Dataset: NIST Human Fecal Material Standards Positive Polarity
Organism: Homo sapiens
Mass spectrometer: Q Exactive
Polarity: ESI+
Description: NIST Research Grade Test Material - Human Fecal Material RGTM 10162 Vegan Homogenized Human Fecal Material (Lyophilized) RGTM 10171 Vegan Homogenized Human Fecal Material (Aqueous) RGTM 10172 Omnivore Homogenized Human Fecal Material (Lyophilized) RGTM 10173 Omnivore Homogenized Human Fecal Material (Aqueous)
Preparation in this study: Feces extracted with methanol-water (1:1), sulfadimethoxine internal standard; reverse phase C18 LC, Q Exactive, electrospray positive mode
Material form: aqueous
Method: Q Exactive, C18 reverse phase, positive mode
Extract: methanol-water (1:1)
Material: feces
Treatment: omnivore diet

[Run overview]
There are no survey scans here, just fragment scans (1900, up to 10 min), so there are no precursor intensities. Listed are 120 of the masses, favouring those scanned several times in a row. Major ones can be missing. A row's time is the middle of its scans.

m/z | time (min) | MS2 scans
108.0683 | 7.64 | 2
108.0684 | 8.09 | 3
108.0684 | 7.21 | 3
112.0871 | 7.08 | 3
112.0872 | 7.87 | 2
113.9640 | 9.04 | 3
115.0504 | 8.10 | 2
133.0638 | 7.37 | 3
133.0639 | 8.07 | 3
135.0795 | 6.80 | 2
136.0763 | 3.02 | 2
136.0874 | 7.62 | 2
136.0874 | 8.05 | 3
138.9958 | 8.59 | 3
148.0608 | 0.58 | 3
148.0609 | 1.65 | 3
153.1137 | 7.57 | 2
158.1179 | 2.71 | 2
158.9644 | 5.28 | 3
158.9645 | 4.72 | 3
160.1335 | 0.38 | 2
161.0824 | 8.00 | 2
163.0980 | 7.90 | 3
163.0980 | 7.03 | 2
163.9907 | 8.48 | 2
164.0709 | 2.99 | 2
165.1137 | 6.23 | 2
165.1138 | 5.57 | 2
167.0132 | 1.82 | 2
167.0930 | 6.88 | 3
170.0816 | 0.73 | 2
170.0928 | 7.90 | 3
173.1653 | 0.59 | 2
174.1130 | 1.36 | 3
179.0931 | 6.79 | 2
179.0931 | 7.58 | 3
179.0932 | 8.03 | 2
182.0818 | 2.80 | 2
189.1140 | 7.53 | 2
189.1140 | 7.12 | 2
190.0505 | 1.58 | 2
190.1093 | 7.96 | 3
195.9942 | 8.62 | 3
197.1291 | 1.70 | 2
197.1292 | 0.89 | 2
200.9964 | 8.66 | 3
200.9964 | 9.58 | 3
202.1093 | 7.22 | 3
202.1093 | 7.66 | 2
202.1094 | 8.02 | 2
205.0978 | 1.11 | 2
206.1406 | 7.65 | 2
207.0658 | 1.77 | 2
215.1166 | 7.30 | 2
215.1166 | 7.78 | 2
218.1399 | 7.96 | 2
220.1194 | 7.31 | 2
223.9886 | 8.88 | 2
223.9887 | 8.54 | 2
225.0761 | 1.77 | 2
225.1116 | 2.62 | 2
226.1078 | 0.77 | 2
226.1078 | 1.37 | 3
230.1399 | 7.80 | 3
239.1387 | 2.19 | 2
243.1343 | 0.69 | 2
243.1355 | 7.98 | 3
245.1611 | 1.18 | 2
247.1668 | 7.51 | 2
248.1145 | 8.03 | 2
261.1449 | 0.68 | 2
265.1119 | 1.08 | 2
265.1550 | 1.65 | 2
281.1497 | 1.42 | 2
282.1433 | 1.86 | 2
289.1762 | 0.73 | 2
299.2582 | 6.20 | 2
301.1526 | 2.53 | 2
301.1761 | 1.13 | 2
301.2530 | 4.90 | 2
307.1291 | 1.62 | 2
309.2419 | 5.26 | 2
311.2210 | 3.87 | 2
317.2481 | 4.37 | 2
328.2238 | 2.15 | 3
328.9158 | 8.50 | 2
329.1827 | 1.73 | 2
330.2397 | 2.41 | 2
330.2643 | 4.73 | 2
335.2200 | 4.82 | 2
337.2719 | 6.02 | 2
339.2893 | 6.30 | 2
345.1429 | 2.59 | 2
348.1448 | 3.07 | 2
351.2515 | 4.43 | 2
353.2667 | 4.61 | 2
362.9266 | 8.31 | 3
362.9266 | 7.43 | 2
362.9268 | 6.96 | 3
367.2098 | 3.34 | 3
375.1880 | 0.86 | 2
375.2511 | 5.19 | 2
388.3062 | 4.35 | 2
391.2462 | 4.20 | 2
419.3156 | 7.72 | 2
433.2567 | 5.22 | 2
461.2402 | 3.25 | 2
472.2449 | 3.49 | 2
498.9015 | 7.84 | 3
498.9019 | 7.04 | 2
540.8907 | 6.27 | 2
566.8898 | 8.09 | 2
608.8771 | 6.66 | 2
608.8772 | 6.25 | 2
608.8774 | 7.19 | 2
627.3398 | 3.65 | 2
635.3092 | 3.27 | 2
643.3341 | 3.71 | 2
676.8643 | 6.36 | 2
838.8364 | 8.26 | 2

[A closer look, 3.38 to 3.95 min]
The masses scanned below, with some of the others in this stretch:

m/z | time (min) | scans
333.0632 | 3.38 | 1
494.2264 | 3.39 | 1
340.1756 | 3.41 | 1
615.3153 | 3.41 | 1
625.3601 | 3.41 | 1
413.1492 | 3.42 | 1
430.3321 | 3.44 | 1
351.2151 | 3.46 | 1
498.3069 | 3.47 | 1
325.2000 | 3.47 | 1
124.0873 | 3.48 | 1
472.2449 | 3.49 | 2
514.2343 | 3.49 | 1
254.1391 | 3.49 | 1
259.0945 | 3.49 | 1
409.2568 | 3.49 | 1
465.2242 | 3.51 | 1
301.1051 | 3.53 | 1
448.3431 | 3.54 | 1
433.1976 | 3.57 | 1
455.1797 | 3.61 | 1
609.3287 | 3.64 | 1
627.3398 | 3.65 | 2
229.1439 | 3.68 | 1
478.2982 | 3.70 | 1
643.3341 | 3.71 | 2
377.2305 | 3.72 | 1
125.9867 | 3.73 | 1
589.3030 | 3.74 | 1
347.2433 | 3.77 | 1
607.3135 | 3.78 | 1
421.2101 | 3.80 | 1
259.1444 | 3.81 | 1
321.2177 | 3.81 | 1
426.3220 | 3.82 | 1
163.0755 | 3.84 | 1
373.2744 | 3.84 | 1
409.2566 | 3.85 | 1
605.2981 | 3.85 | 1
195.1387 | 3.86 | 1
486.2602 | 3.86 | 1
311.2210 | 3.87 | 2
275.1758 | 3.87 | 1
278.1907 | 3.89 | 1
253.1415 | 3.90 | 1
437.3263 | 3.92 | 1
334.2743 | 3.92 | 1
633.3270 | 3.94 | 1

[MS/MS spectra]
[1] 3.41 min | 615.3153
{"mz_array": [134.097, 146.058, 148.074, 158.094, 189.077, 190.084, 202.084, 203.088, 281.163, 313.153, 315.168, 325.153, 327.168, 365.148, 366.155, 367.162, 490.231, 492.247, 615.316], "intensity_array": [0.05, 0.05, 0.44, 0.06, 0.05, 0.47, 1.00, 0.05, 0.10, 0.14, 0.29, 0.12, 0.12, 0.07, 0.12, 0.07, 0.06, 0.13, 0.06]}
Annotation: Tentatively Urobilinogen, CCC1=C(C)C(Cc2[nH]c(Cc3[nH]c(CC4NC(=O)C(C)=C4CC)c(C)c3CCC(=O)O)c(CCC(=O)O)c2C)NC1=O (C33H44N4O6, [M+Na]+). (p = 0.63).
Chance of each structure for C33H44N4O6 [M+Na]+: Urobilinogen, CCC1=C(C)C(Cc2[nH]c(Cc3[nH]c(CC4NC(=O)C(C)=C4CC)c(C)c3CCC(=O)O)c(CCC(=O)O)c2C)NC1=O, p=0.63; CCC1=C(C)C(Cc2[nH]c(Cc3[nH]c(CC4NC(=O)C(CC)=C4C)c(C)c3CCC(=O)O)c(CCC(=O)O)c2C)NC1=O, p=0.04; other, p=0.33
Peak assignments: 134.097 C9H12N+; 146.058 C7H9NNaO+; 148.074 C7H11NNaO+; 158.094 C9H13NNa+; 190.084 C9H13NNaO2+; 202.084 C10H13NNaO2+; 281.163 C16H22N2NaO+; 313.153 C16H22N2NaO3+; 327.168 C17H24N2NaO3+; 490.231 C26H33N3NaO5+; 492.247 C26H35N3NaO5+; 615.316 C33H44N4NaO6+ precursor

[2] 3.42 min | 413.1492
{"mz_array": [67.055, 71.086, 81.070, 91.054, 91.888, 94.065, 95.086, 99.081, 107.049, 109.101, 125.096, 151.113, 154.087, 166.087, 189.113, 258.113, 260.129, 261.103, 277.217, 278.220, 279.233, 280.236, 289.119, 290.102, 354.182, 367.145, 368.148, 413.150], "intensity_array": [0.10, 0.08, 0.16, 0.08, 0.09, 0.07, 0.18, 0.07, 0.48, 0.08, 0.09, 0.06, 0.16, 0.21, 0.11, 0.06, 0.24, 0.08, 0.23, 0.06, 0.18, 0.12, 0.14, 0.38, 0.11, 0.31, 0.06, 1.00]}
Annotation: Mass differences fit CH2O2 to 367.145. By mass alone: 154.087 C8H12NO2+, 151.113 C10H15O+, 125.096 C8H13O+, 109.101 C8H13+, 107.049 C7H7O+, 99.081 C6H11O+, 95.086 C7H11+, 94.065 C6H8N+, 91.054 C7H7+, 81.070 C6H9+, 71.086 C5H11+, 67.055 C5H7+. Tentative formulas, best first: C17H25N4O6S+ 0.31.

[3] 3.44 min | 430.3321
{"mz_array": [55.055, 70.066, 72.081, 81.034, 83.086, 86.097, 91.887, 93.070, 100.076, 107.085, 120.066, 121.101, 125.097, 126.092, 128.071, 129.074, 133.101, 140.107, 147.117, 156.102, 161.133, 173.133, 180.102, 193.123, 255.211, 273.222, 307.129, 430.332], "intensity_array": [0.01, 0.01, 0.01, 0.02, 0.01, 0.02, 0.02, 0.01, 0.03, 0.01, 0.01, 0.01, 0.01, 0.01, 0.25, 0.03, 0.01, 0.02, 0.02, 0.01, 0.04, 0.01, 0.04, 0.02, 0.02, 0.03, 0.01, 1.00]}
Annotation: Ion C27H44NO3+, likely [M+H]+ of C27H43NO3; structure open. (p = 0.87).
Peak assignments: 55.055 C4H7+; 70.066 C4H8N+; 72.081 C4H10N+; 81.034 C5H5O+; 83.086 C6H11+; 86.097 C5H12N+; 93.070 C7H9+; 100.076 C5H10NO+; 107.085 C8H11+; 120.066 C4H10NO3+; 121.101 C9H13+; 125.097 C8H13O+; 126.092 C7H12NO+; 128.071 C6H10NO2+; 133.101 C10H13+; 140.107 C8H14NO+; 147.117 C11H15+; 156.102 C8H14NO2+; 161.133 C12H17+; 173.133 C13H17+; 180.102 C10H14NO2+; 193.123 C12H17O2+; 255.211 C19H27+; 273.222 C19H29O+; 430.332 C27H44NO3+ precursor

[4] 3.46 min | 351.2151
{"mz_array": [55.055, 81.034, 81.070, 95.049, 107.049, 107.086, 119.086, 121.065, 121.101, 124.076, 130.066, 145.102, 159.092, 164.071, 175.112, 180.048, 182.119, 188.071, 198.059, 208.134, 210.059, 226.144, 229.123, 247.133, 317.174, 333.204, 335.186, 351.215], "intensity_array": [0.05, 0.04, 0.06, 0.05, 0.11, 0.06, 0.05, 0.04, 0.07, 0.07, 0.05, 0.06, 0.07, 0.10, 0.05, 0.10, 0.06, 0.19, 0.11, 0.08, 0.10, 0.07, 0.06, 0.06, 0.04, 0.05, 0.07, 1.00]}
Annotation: Mass differences fit H2O to 333.204. By mass alone: 159.092 C10H11N2+, 145.102 C11H13+, 130.066 C9H8N+, 124.076 C7H10NO+, 121.101 C9H13+, 121.065 C8H9O+, 119.086 C9H11+, 107.086 C8H11+, 107.049 C7H7O+, 95.049 C6H7O+, 81.070 C6H9+, 81.034 C5H5O+, 55.055 C4H7+.

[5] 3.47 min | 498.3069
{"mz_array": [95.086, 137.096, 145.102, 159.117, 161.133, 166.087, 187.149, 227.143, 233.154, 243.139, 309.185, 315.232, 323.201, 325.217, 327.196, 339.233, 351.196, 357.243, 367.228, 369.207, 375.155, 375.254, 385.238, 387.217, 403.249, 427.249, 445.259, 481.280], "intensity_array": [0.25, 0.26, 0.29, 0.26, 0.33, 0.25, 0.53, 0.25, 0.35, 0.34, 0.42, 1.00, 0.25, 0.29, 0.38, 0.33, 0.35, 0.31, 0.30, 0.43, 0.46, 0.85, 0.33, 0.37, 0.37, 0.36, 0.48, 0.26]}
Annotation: The ion is C26H44NO8+. (p = 0.93).
Peak assignments: 95.086 C7H11+; 137.096 C9H13O+; 145.102 C11H13+; 159.117 C12H15+; 161.133 C12H17+; 166.087 C9H12NO2+; 187.149 C14H19+; 227.143 C16H19O+; 233.154 C15H21O2+; 243.139 C16H19O2+; 315.232 C21H31O2+; 339.233 C23H31O2+; 351.196 C23H27O3+; 357.243 C23H33O3+; 367.228 C24H31O3+; 369.207 C23H29O4+; 375.254 C23H35O4+; 385.238 C24H33O4+; 387.217 C23H31O5+; 403.249 C24H35O5+; 427.249 C26H35O5+; 445.259 C26H37O6+ (loss of 2 H2O + NH3); 481.280 C26H41O8+ (loss of NH3)

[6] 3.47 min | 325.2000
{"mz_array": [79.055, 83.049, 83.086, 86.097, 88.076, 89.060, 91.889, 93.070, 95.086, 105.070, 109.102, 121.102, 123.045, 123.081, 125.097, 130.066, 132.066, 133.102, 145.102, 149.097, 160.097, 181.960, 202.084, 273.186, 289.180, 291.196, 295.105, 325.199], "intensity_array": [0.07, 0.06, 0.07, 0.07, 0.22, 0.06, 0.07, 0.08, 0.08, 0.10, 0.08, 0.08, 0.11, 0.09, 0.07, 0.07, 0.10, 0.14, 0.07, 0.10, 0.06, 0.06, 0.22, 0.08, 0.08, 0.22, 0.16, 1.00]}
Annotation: By mass alone: 160.097 C7H14NO3+, 149.097 C10H13O+, 145.102 C11H13+, 133.102 C10H13+, 132.066 C5H10NO3+, 130.066 C9H8N+, 125.097 C8H13O+, 123.081 C8H11O+, 123.045 C7H7O2+, 121.102 C9H13+, 109.102 C8H13+, 105.070 C8H9+, 95.086 C7H11+, 93.070 C7H9+, 89.060 C4H9O2+, 88.076 C4H10NO+, 86.097 C5H12N+, 83.086 C6H11+, 83.049 C5H7O+, 79.055 C6H7+.

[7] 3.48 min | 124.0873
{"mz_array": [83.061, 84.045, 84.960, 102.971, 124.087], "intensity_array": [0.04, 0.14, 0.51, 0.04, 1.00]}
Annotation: Best ion formula, uncertain: C6H10N3+. This spectrum alone may not be enough to confirm it.

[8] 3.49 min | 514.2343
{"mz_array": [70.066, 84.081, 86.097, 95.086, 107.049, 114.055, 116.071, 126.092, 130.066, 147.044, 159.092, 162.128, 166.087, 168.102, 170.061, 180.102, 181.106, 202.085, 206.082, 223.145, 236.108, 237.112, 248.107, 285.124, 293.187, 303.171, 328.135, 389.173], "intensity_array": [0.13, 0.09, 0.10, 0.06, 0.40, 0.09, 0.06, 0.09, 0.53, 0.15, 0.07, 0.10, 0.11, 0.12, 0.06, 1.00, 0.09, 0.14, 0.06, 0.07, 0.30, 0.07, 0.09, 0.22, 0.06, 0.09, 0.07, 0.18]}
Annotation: Best ion formula, uncertain: C30H32N3O5+. A better scan would help confirm this. (p = 0.89).
Peak assignments: 70.066 C4H8N+; 84.081 C5H10N+; 86.097 C5H12N+; 95.086 C7H11+; 107.049 C7H7O+; 114.055 C5H8NO2+; 116.071 C5H10NO2+; 126.092 C7H12NO+; 130.066 C9H8N+; 147.044 C9H7O2+; 159.092 C10H11N2+; 162.128 C11H16N+; 166.087 C9H12NO2+; 168.102 C9H14NO2+; 170.061 C11H8NO+; 180.102 C10H14NO2+; 206.082 C11H12NO3+; 223.145 C12H19N2O2+; 236.108 C16H14NO+; 248.107 C17H14NO+; 285.124 C16H17N2O3+; 293.187 C16H25N2O3+; 303.171 C17H23N2O3+; 328.135 C22H18NO2+

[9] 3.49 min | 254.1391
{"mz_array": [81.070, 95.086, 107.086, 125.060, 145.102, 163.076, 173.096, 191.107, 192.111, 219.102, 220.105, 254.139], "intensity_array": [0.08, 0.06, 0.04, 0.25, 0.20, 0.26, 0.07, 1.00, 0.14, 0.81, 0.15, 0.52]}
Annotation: Likely Ibuprofen carboxy acid, CC(Cc1ccc(C(C)C(=O)O)cc1)C(=O)O (C13H16O4, [M+NH4]+). (p = 0.89).
Chance of each structure for C13H16O4 [M+NH4]+: Ibuprofen carboxy acid, CC(Cc1ccc(C(C)C(=O)O)cc1)C(=O)O, p=0.89; other, p=0.11
Peak assignments: 81.070 C6H9+; 95.086 C7H11+; 107.086 C8H11+; 125.060 C7H9O2+; 145.102 C11H13+; 163.076 C10H11O2+ (loss of C3H9NO2); 173.096 C12H13O+; 191.107 C12H15O2+ (loss of CH5NO2); 219.102 C13H15O3+ (loss of H2O + NH3); 254.139 C13H20NO4+ precursor

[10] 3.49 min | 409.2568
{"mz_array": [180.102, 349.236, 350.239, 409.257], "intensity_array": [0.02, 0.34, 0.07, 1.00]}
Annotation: Ion C21H38NaO6+, likely [M+Na]+ of C21H38O6; structure open. (p = 0.96).
Chance of each structure for C21H38O6 [M+Na]+: CCCCCC1OC(C(CCCCCCCC(=O)OC)OC(C)=O)CC1O, p=0.10; 8-acetyloxy-2,2,14,14-tetramethylpentadecanedioic acid, CC(=O)OC(CCCCCC(C)(C)C(=O)O)CCCCCC(C)(C)C(=O)O, p=0.06; other, p=0.84
Peak assignments: 349.236 C19H34NaO4+ (loss of C2H4O2); 409.257 C21H38NaO6+ precursor

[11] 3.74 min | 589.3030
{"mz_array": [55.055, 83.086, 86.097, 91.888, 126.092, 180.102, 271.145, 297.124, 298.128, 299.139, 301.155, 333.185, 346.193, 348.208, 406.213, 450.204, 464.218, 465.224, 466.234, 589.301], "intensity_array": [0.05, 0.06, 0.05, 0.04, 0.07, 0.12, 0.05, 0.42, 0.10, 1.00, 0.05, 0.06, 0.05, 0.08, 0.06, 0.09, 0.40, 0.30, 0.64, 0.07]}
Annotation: Ion C33H41N4O6+, likely [M+H]+ of C33H40N4O6; structure open. (p = 0.93).
Peak assignments: 55.055 C4H7+; 83.086 C6H11+; 86.097 C5H12N+; 126.092 C7H12NO+; 180.102 C10H14NO2+; 271.145 C16H19N2O2+; 297.124 C17H17N2O3+; 299.139 C17H19N2O3+; 301.155 C17H21N2O3+; 346.193 C22H24N3O+; 348.208 C22H26N3O+; 406.213 C24H28N3O3+; 450.204 C25H28N3O5+; 464.218 C26H30N3O5+; 466.234 C26H32N3O5+; 589.301 C33H41N4O6+ precursor

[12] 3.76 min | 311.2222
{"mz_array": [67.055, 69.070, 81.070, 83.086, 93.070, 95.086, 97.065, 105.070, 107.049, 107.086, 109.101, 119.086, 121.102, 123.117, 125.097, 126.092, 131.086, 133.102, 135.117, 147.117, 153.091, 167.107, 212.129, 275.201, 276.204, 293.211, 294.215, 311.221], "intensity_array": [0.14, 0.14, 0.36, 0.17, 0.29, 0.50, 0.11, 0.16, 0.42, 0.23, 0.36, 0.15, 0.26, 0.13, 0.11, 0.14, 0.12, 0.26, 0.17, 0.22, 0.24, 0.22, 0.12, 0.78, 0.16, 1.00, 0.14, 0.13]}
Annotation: The ion is C18H31O4+. (p = 1.00). Likely class: Fatty Acyls.
Peak assignments: 67.055 C5H7+; 69.070 C5H9+; 81.070 C6H9+; 83.086 C6H11+; 93.070 C7H9+; 95.086 C7H11+; 97.065 C6H9O+; 105.070 C8H9+; 107.049 C7H7O+; 107.086 C8H11+; 109.101 C8H13+; 119.086 C9H11+; 121.102 C9H13+; 123.117 C9H15+; 125.097 C8H13O+; 131.086 C10H11+; 133.102 C10H13+; 135.117 C10H15+; 147.117 C11H15+; 153.091 C9H13O2+; 167.107 C10H15O2+; 275.201 C18H27O2+ (loss of 2 H2O); 293.211 C18H29O3+ (loss of H2O); 311.221 C18H31O4+ precursor

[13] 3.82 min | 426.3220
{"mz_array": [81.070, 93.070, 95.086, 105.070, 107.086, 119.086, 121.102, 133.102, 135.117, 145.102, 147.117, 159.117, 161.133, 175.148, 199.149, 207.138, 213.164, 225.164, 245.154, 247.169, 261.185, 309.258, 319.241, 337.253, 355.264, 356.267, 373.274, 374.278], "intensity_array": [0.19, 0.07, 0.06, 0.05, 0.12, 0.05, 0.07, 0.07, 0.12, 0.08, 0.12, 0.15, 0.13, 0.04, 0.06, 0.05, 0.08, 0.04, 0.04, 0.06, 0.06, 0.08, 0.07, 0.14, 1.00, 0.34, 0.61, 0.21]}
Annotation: [M+NH4]+ of C24H40O5: cholic acid, CC(CCC(=O)O)C1CCC2C3C(O)CC4CC(O)CCC4(C)C3CC(O)C12C, or an isomer much like it. (p = 0.98). Likely class: Steroids and steroid derivatives.
Chance of each structure for C24H40O5 [M+NH4]+: cholic acid, CC(CCC(=O)O)C1CCC2C3C(O)CC4CC(O)CCC4(C)C3CC(O)C12C, p=0.45; Muricholic acid, CC(CCC(=O)O)C1CCC2C3C(O)C(O)C4CC(O)CCC4(C)C3CCC12C, p=0.10; CC(CCC(=O)O)C1C(O)CC2C3C(O)CC4CCCCC4(C)C3CC(O)C21C, p=0.07; CC(CCC(=O)O)C1CC(O)C2C3CCC4CC(O)CCC4(C)C3C(O)CC12C, p=0.05; 1,3,12-Trihydroxycholan-24-oic acid, CC(CCC(=O)O)C1CCC2C3CCC4CC(O)CC(O)C4(C)C3CC(O)C12C, p=0.04; other, p=0.29
Peak assignments: 81.070 C6H9+; 93.070 C7H9+; 95.086 C7H11+; 105.070 C8H9+; 107.086 C8H11+; 119.086 C9H11+; 121.102 C9H13+; 133.102 C10H13+; 135.117 C10H15+; 145.102 C11H13+; 147.117 C11H15+; 159.117 C12H15+; 161.133 C12H17+; 175.148 C13H19+; 199.149 C15H19+; 207.138 C13H19O2+; 213.164 C16H21+; 225.164 C17H21+; 309.258 C23H33+; 337.253 C24H33O+; 355.264 C24H35O2+; 373.274 C24H37O3+ (loss of 2 H2O + NH3)

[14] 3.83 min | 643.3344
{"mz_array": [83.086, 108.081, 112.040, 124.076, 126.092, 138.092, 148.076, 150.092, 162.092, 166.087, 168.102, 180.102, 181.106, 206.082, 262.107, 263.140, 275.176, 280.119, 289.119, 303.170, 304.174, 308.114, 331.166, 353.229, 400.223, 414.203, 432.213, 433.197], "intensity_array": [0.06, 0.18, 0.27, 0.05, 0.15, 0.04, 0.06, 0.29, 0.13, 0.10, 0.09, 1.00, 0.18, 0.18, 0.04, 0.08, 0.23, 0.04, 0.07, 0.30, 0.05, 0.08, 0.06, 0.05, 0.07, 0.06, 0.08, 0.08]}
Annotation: By mass alone: 150.092 C9H12NO+, 126.092 C7H12NO+, 112.040 C5H6NO2+, 108.081 C7H10N+, 83.086 C6H11+. Tentative formulas, best first: C33H47N4O9+ 0.11.

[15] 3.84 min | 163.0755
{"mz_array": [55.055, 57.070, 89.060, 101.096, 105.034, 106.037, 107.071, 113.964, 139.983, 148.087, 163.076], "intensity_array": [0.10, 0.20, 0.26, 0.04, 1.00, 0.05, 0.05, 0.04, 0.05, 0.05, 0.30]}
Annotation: The ion is C10H11O2+. Possibly formed in the source. (p = 1.00).
Peak assignments: 55.055 C4H7+; 105.034 C7H5O+ (loss of C3H6O); 163.076 C10H11O2+ precursor

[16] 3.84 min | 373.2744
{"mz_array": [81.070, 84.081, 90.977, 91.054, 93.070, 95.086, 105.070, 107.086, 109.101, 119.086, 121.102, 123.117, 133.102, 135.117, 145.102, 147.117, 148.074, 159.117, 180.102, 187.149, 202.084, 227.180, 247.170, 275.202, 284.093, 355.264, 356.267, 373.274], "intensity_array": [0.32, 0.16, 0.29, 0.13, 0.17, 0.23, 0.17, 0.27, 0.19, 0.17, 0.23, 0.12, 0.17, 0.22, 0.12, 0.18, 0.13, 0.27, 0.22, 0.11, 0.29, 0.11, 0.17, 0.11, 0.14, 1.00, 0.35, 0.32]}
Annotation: Comes out with scan 13, and the two masses fit one molecule, C24H40O5, as [M+NH4]+ there and [M+H-2H2O]+ here. From this scan alone: Mass differences fit H2O to 355.264. By mass alone: 159.117 C12H15+, 147.117 C11H15+, 145.102 C11H13+, 135.117 C10H15+, 133.102 C10H13+, 123.117 C9H15+, 121.102 C9H13+, 119.086 C9H11+, 109.101 C8H13+, 107.086 C8H11+, 105.070 C8H9+, 95.086 C7H11+, 93.070 C7H9+, 91.054 C7H7+, 84.081 C5H10N+, 81.070 C6H9+.

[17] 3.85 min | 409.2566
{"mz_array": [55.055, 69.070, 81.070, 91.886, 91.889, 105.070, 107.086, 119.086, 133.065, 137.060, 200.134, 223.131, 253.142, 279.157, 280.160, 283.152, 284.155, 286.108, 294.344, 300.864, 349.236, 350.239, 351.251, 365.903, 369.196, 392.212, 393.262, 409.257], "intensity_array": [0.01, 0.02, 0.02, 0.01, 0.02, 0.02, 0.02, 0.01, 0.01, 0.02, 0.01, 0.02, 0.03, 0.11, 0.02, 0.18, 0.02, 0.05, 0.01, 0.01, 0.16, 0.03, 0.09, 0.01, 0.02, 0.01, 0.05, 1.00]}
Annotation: Best ion formula, uncertain: C21H38NaO6+. (p = 0.59).
Peak assignments: 55.055 C4H7+; 69.070 C5H9+; 81.070 C6H9+; 105.070 C8H9+; 107.086 C8H11+; 119.086 C9H11+; 133.065 C9H9O+; 137.060 C8H9O2+; 223.131 C11H20NaO3+; 253.142 C12H22NaO4+; 279.157 C14H24NaO4+; 283.152 C13H24NaO5+; 349.236 C19H34NaO4+ (loss of C2H4O2); 351.251 C19H36NaO4+ (loss of C2H2O2); 409.257 C21H38NaO6+ precursor

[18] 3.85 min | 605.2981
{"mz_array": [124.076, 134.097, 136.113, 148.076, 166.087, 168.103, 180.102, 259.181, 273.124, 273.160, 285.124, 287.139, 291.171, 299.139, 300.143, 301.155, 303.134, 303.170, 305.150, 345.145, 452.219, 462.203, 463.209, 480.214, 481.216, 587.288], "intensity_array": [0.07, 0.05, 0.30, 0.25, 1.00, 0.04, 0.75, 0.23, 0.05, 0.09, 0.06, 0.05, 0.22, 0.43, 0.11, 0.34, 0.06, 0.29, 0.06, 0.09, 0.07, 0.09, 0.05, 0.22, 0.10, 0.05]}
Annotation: Ion C33H41N4O7+, likely [M+H]+ of C33H40N4O7; structure open. (p = 0.91).
Peak assignments: 124.076 C7H10NO+; 134.097 C9H12N+; 136.113 C9H14N+; 148.076 C9H10NO+; 166.087 C9H12NO2+; 168.103 C9H14NO2+; 180.102 C10H14NO2+; 259.181 C16H23N2O+; 273.124 C15H17N2O3+; 273.160 C16H21N2O2+; 285.124 C16H17N2O3+; 291.171 C16H23N2O3+; 299.139 C17H19N2O3+; 301.155 C17H21N2O3+; 303.134 C16H19N2O4+; 303.170 C17H23N2O3+; 305.150 C16H21N2O4+; 345.145 C18H21N2O5+; 452.219 C25H30N3O5+; 462.203 C26H28N3O5+; 480.214 C26H30N3O6+; 587.288 C33H39N4O6+ (loss of H2O)

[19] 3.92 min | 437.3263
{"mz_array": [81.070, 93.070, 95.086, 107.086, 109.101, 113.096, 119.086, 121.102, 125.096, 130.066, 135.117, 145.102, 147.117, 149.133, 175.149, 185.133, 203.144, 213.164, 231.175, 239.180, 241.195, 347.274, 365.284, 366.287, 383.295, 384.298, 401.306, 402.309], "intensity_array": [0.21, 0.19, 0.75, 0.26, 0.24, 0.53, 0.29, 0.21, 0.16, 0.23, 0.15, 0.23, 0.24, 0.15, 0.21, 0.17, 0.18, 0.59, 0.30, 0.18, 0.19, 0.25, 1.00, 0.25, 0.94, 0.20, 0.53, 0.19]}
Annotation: Ion C26H45O5+, likely [M+H]+ of C26H44O5; structure open. (p = 0.77). Likely class: Steroids and steroid derivatives.
Peak assignments: 81.070 C6H9+; 93.070 C7H9+; 95.086 C7H11+; 107.086 C8H11+; 109.101 C8H13+; 113.096 C7H13O+; 119.086 C9H11+; 121.102 C9H13+; 125.096 C8H13O+; 135.117 C10H15+; 145.102 C11H13+; 147.117 C11H15+; 149.133 C11H17+; 175.149 C13H19+; 185.133 C14H17+; 203.144 C14H19O+; 213.164 C16H21+; 231.175 C16H23O+; 239.180 C18H23+; 347.274 C26H35+; 365.284 C26H37O+; 383.295 C26H39O2+ (loss of 3 H2O); 401.306 C26H41O3+ (loss of 2 H2O)

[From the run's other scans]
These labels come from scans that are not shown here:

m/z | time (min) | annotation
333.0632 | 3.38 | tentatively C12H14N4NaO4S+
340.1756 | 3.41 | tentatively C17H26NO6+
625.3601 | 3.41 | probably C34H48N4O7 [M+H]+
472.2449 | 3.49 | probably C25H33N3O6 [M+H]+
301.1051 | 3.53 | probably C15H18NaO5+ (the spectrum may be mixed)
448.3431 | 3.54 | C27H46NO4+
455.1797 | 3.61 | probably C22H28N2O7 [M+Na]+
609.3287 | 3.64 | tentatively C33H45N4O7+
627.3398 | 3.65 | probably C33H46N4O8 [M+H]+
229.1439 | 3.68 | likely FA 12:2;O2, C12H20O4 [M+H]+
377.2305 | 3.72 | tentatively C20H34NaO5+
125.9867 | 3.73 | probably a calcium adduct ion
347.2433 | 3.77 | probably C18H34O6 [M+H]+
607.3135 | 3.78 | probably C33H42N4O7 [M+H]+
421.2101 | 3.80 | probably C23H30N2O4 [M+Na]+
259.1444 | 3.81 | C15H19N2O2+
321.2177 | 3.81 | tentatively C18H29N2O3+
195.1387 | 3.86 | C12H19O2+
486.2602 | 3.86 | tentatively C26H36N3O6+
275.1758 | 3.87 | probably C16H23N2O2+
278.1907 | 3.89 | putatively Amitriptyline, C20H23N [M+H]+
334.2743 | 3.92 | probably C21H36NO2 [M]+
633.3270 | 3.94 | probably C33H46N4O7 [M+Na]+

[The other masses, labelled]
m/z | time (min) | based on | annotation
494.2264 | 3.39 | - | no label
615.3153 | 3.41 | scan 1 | tentatively Urobilinogen, C33H44N4O6 [M+Na]+
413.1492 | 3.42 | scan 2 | no label
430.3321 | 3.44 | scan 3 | probably C27H43NO3 [M+H]+
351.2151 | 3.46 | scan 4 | no label
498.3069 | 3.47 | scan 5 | C26H44NO8+
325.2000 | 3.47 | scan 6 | no label
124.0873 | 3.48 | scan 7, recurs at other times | tentatively C6H10N3+ (perhaps background, or a peak's tail)
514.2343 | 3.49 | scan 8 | tentatively C30H32N3O5+
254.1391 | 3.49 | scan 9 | likely Ibuprofen carboxy acid, C13H16O4 [M+NH4]+
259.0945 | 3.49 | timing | probably [M+Na]+ of the molecule that gives 254.1391 (likely Ibuprofen carboxy acid)
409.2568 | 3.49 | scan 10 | probably C21H38O6 [M+Na]+
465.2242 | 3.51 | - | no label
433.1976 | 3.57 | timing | probably [M+H]+ of the molecule that gives 455.1797 (C22H28N2O7)
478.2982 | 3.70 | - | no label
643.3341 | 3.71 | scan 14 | no label
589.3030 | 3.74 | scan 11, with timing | probably [M+H-H2O]+ of the molecule that gives 607.3135 (C33H42N4O7)
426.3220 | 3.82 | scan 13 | cholic acid or an isomer, C24H40O5 [M+NH4]+
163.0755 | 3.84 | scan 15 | C10H11O2+
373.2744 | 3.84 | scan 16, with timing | probably [M+H-2H2O]+ of the molecule that gives 426.3220 (cholic acid or an isomer)
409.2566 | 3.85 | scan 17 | tentatively C21H38NaO6+
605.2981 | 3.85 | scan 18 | probably C33H40N4O7 [M+H]+
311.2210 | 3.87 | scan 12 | C18H31O4+
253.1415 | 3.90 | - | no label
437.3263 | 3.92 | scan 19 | probably C26H44O5 [M+H]+

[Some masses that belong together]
- At 3.49 min, 2 masses probably come from one molecule, likely Ibuprofen carboxy acid (C13H16O4): 254.1391 [M+NH4]+ and 259.0945 [M+Na]+.
- At 3.61 min, 2 masses probably come from one molecule, C22H28N2O7: 455.1797 [M+Na]+ and 433.1976 [M+H]+.
- At 3.78 min, 2 masses probably come from one molecule, C33H42N4O7: 607.3135 [M+H]+ and 589.3030 [M+H-H2O]+.
- At 3.82 min, 2 masses probably come from one molecule, cholic acid or an isomer (C24H40O5): 426.3220 [M+NH4]+ and 373.2744 [M+H-2H2O]+.